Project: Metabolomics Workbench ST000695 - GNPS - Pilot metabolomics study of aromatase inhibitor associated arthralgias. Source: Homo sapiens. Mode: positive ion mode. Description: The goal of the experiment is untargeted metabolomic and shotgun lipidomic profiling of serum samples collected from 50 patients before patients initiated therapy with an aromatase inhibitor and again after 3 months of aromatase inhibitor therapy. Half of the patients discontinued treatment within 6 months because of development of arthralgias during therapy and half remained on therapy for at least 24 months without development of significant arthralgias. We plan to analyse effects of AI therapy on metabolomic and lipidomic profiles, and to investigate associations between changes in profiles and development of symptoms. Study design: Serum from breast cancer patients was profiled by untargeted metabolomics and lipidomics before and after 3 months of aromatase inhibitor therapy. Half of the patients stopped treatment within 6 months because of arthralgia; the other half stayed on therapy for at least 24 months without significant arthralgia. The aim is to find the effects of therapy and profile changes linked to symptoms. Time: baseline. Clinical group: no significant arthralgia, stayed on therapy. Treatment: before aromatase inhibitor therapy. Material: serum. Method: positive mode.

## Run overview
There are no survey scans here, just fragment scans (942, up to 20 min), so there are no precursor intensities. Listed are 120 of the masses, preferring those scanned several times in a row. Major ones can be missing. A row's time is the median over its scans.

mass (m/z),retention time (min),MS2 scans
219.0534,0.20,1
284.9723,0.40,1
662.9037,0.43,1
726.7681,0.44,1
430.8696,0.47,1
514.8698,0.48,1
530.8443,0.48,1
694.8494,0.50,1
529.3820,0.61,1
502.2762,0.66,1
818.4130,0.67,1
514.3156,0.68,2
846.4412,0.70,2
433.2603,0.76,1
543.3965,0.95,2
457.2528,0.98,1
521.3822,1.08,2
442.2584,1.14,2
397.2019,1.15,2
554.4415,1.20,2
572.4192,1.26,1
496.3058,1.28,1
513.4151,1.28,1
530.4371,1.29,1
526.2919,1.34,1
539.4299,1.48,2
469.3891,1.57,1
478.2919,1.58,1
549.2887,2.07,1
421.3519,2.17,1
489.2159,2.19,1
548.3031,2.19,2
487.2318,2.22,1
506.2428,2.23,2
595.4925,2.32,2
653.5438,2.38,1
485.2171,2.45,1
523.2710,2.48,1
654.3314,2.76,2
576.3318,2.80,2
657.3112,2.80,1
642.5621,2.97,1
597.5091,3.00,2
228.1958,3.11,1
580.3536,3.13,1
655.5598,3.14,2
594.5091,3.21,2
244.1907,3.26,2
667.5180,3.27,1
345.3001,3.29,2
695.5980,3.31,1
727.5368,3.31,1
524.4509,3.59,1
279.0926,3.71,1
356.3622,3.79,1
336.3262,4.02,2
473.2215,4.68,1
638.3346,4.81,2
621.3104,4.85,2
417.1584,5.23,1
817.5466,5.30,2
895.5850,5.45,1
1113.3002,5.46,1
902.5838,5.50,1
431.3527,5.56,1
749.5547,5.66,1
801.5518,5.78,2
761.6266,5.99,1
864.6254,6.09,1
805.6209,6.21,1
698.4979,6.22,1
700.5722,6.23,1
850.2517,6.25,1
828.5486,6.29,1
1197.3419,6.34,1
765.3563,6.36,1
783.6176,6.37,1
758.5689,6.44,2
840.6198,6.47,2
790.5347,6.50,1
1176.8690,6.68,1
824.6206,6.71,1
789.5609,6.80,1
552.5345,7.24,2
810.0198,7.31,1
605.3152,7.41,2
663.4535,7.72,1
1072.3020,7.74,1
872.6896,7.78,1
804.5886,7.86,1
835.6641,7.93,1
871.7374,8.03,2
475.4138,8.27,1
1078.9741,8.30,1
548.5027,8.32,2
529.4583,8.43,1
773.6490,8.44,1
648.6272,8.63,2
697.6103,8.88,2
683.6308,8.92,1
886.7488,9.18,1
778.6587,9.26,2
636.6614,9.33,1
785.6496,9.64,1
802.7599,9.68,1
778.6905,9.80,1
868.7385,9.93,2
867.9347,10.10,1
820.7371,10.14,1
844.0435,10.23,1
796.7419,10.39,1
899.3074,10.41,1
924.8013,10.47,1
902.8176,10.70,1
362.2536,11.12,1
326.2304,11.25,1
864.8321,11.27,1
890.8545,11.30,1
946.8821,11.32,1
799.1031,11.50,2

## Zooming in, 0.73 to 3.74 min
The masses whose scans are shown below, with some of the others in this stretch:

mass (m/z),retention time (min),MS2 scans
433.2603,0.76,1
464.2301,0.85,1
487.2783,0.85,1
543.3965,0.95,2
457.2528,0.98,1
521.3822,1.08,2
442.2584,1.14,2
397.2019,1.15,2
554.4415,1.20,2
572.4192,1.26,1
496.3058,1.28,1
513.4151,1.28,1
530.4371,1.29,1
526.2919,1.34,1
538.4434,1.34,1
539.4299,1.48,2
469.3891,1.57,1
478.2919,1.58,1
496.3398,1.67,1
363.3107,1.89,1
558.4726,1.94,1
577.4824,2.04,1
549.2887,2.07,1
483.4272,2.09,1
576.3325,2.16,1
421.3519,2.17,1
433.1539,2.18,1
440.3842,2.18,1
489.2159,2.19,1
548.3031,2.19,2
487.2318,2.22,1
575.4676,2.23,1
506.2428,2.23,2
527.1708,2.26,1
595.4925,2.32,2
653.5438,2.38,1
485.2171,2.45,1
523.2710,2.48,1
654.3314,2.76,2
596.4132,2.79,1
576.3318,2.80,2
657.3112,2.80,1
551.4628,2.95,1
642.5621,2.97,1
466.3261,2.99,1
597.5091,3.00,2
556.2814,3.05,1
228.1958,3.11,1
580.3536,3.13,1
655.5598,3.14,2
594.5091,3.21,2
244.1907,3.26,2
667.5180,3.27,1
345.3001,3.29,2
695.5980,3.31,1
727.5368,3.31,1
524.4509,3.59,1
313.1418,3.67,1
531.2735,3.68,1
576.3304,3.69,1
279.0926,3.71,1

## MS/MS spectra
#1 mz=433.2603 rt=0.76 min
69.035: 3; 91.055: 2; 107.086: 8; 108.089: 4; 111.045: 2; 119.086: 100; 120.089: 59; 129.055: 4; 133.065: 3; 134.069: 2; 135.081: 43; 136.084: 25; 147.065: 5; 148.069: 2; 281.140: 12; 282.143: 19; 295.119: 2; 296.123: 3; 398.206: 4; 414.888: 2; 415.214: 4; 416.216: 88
Small ions: 135.081 C9H11O+, 119.086 C9H11+, 107.086 C8H11+. Formula: undetermined. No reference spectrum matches.

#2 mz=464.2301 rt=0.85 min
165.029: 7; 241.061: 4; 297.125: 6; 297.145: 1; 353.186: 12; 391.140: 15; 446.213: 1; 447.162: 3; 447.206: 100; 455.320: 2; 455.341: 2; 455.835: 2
Formula candidates: C25H35KN3O3+ 0.81. Top candidate: [M+K]+ of C25H35N3O3. Assuming C25H35KN3O3+: fragments: 447.206 C25H32KN2O3+, 391.140 C21H24KN2O3+. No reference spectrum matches.

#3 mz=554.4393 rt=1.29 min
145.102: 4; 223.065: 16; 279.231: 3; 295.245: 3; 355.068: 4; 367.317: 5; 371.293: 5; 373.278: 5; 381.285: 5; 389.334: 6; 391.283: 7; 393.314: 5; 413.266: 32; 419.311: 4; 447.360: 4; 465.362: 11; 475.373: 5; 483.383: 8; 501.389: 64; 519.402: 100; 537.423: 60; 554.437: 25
Precursor loses H2O + NH3 to 519.402. Best ion formula, uncertain: C32H60NO6+. This scan alone may not settle the call.

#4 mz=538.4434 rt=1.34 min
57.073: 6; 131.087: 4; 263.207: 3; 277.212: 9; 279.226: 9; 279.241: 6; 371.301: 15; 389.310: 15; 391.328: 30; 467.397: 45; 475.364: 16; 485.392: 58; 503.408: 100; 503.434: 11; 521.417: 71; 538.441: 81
Precursor loses NH3 to 521.417, H2O + NH3 to 503.408. Formula: undetermined. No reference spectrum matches.

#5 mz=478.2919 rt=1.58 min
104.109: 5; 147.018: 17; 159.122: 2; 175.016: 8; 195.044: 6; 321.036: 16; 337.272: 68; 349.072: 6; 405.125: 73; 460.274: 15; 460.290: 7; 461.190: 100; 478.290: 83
Level 3: LPE 18:2 | C23H44NO7P | [M+H]+.

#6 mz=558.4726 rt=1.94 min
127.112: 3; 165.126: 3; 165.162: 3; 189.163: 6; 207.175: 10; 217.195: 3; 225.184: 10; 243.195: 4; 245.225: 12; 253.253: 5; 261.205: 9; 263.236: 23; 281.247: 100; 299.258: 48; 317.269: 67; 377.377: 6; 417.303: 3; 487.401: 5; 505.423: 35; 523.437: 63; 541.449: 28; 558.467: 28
Assigned ions: 523.437 C32H59O5+, 317.269 C18H37O4+, 299.258 C18H35O3+, 281.247 C18H33O2+. Best ion formula, uncertain: C32H64NO6+.

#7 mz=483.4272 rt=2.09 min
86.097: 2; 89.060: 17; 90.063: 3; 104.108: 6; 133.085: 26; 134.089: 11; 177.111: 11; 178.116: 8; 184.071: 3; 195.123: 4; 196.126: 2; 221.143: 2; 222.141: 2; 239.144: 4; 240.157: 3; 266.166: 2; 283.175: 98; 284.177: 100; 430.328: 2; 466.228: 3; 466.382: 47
Small ions: 104.108 C5H14NO+, 89.060 C4H9O2+. Commonly read as 89.060 (polyethylene glycol unit), though other structures fit. Formula: undetermined. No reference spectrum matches.

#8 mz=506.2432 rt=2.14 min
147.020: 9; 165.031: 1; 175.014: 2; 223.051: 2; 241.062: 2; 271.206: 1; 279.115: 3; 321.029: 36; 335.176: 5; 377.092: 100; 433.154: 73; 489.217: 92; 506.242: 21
Precursor loses NH3 to 489.217. Fragments: 489.217 C23H39O7P2+, 433.154 C19H31O7P2+, 377.092 C15H23O7P2+, 321.029 C11H15O7P2+. Ion C23H42NO7P2+, likely [M+NH4]+ of C23H38O7P2; structure open.
Candidates for C23H38O7P2 [M+NH4]+, with the chance of each:
- 0.18 CC(C)(C)c1cc(C(C)(C)C)c(OP2OCC3(CO2)COP(=O)(O)OC3)c(C(C)(C)C)c1 (in silico)
- 0.82 not listed

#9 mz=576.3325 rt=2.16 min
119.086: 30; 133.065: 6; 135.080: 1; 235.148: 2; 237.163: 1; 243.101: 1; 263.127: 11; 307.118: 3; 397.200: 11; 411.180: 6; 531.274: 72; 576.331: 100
Precursor loses C2H7N to 531.274. Small ions: 119.086 C9H11+. Formula candidates: C35H46NO6+ 0.28. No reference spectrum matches.

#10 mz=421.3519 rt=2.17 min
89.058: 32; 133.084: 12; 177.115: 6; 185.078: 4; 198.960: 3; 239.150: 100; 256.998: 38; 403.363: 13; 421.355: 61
Ion C23H49O6+, likely [M+H]+ of C23H48O6; structure open. This scan alone may not settle the call.
Candidates for C23H48O6 [M+H]+, with the chance of each:
- 0.27 2-[2-[2-[2-(2-tridecoxyethoxy)ethoxy]ethoxy]ethoxy]ethanol, CCCCCCCCCCCCCOCCOCCOCCOCCOCCO
- 0.73 not listed

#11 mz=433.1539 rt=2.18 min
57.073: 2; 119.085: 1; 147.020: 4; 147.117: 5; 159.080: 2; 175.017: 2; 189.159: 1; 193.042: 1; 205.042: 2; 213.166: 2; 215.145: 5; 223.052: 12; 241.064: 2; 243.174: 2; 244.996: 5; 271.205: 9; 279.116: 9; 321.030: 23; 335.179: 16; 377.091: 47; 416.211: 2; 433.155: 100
Precursor loses C4H8 to 377.091, H3PO4 to 335.179. Small ions: 147.117 C11H15+. Formula: undetermined. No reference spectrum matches.

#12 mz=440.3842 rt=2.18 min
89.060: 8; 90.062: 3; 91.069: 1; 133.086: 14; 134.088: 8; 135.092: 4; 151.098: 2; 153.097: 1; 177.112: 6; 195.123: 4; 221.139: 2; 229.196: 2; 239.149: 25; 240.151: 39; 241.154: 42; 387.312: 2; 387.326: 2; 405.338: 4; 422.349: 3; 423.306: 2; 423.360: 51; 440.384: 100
Precursor loses NH3 to 423.360. Small ions: 89.060 C4H9O2+. Commonly read as 89.060 (polyethylene glycol unit), though other structures fit. Formula: undetermined. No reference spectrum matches.

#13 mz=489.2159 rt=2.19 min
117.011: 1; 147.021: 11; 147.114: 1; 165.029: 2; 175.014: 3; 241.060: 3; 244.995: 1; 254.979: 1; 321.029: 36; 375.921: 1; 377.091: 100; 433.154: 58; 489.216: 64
Comes out with scan 8, and together they fit one molecule, C23H38O7P2, as [M+NH4]+ there and [M+H]+ here. That would make the ion C23H39O7P2+.

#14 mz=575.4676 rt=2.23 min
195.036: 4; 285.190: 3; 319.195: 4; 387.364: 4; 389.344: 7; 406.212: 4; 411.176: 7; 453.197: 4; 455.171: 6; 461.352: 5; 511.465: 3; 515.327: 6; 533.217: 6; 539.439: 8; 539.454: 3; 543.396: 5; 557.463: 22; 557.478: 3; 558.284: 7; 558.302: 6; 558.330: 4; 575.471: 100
Peaks explained: 389.344 C26H45O2+, 387.364 C27H47O+. Best ion formula, uncertain: C36H63O5+.

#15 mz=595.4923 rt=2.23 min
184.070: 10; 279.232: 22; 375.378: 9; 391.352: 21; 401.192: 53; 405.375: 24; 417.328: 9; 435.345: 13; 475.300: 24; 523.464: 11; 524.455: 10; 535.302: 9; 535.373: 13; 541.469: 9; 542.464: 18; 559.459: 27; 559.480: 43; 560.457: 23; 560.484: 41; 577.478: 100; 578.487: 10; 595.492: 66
Fragments: 435.345 C27H47O4+, 405.375 C27H49O2+, 279.232 C18H31O2+. Best ion formula, uncertain: C36H67O6+.

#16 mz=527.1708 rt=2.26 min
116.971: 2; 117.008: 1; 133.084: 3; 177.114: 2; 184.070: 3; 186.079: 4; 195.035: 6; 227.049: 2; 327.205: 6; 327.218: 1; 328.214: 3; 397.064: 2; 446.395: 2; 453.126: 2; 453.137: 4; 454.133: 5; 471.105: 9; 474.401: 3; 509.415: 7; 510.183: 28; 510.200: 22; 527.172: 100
Elutes with scan 8, and the two masses fit one molecule, C23H38O7P2, as [M+NH4]+ there and [M+K]+ here. The ion is then C23H38KO7P2+.

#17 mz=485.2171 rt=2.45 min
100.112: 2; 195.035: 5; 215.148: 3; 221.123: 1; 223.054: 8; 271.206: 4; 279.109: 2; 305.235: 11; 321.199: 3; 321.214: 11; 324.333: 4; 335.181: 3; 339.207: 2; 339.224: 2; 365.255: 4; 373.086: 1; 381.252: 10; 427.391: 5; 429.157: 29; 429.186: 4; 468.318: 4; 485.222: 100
Precursor loses C4H8 to 429.157. Small ions: 100.112 C6H14N+. Formula: undetermined. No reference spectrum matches.

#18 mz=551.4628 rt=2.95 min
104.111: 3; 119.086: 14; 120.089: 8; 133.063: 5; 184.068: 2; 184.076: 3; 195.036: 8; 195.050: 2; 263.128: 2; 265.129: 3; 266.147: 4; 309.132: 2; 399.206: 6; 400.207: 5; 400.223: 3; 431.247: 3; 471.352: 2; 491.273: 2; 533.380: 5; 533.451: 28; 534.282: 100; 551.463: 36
Precursor loses H2O to 533.451. Small ions: 119.086 C9H11+. Formula: undetermined. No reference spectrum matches.

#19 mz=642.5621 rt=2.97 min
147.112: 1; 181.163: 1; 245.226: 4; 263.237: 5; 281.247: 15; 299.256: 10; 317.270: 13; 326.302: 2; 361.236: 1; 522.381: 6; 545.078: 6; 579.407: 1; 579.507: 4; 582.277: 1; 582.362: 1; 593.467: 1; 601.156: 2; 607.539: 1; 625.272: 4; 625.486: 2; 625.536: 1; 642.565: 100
Formula: undetermined. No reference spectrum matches.

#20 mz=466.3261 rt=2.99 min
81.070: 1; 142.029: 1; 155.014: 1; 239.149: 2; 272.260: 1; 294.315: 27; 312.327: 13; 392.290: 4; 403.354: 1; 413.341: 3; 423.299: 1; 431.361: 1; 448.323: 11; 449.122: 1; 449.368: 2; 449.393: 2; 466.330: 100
Best ion formula, uncertain: C23H49NO6P+. This scan alone may not settle the call.

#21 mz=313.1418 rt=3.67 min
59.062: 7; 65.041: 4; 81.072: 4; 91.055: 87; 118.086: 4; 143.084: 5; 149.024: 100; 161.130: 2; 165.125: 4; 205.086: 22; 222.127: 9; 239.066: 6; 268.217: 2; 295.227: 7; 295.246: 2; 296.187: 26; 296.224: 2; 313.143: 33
[M+H]+ of C19H20O4; probably Benzyl butyl phthalate, CCCCOC(=O)c1ccccc1C(=O)OCc1ccccc1 or a near isomer. Likely class: Benzene and substituted derivatives. This scan alone may not settle the call.

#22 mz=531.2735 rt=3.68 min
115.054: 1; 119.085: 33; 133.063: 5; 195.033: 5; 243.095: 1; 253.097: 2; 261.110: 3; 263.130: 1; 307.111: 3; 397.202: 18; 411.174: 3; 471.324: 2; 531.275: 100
Best ion formula, uncertain: C33H39O6+. Another ion of the same compound would help confirm this.

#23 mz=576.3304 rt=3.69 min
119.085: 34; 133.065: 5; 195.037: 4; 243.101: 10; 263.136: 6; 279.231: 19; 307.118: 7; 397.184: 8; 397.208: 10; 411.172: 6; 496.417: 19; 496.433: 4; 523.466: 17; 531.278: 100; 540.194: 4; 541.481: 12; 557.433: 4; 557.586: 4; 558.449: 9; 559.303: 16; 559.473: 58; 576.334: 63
Precursor loses NH3 to 559.303. Small ions: 119.085 C9H11+. Formula: undetermined. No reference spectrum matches.

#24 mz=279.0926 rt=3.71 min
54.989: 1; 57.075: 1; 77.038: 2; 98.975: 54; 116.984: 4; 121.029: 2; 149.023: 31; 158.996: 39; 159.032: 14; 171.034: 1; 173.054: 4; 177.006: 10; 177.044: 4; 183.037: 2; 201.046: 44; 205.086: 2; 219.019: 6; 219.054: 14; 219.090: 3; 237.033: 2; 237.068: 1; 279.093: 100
Precursor loses C6H6 to 201.046. Composition C18H16OP+; not identified further. Much of the strong signal is not assigned to this ion.

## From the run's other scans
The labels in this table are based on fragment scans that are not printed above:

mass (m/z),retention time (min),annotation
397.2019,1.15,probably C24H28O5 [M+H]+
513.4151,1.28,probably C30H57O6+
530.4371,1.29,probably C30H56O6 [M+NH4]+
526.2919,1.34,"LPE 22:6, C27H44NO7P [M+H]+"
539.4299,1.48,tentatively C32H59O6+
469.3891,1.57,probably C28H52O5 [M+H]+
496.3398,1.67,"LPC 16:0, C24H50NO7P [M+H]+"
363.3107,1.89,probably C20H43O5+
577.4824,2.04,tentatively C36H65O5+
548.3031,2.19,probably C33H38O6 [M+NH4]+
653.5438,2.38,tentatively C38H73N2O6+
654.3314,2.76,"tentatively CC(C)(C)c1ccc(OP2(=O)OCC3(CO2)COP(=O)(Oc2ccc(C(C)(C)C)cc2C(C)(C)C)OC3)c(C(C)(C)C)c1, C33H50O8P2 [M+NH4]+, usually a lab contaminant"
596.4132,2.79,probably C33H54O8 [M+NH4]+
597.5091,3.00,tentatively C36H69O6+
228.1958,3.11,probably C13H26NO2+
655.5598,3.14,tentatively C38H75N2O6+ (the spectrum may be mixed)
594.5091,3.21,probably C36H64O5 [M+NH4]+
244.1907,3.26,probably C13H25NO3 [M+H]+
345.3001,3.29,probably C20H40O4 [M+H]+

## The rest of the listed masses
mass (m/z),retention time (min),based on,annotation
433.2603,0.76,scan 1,not assigned
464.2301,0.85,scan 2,not assigned
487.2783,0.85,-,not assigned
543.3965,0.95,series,"likely an ethoxylated polymer, one of a series with steps of C2H4O"
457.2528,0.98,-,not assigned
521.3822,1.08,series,"likely an ethoxylated polymer, one of a series with steps of C2H4O"
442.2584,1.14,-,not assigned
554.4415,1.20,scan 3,tentatively C32H60NO6+
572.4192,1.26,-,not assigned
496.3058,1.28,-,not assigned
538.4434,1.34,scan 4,not assigned
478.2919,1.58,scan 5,"LPE 18:2, C23H44NO7P [M+H]+"
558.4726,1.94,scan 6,tentatively C32H64NO6+
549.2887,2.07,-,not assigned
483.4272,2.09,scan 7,not assigned
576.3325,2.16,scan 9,not assigned
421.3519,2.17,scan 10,probably C23H48O6 [M+H]+
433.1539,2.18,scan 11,not assigned
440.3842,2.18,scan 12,not assigned
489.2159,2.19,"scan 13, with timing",probably [M+H]+ of the molecule that gives 506.2428 (C23H38O7P2)
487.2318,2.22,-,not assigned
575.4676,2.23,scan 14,tentatively C36H63O5+
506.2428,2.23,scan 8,probably C23H38O7P2 [M+NH4]+
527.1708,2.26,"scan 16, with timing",probably [M+K]+ of the molecule that gives 506.2428 (C23H38O7P2)
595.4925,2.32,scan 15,tentatively C36H67O6+
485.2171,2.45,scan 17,not assigned
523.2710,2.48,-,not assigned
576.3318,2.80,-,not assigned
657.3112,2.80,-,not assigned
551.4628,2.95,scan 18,not assigned
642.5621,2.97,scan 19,not assigned
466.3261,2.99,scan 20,tentatively C23H49NO6P+
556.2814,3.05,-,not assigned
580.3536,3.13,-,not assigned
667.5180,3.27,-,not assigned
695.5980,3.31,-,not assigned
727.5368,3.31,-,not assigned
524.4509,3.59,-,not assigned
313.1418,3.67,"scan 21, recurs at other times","likely Benzyl butyl phthalate or an isomer, C19H20O4 [M+H]+, usually a lab contaminant (perhaps background, or a peak's tail)"
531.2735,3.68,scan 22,tentatively C33H39O6+
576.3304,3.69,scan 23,not assigned
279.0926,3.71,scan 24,probably C18H16OP+ (the spectrum may be mixed)

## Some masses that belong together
- At 2.23 min, 3 masses probably come from one molecule, C23H38O7P2: 506.2428 [M+NH4]+, 489.2159 [M+H]+ and 527.1708 [M+K]+.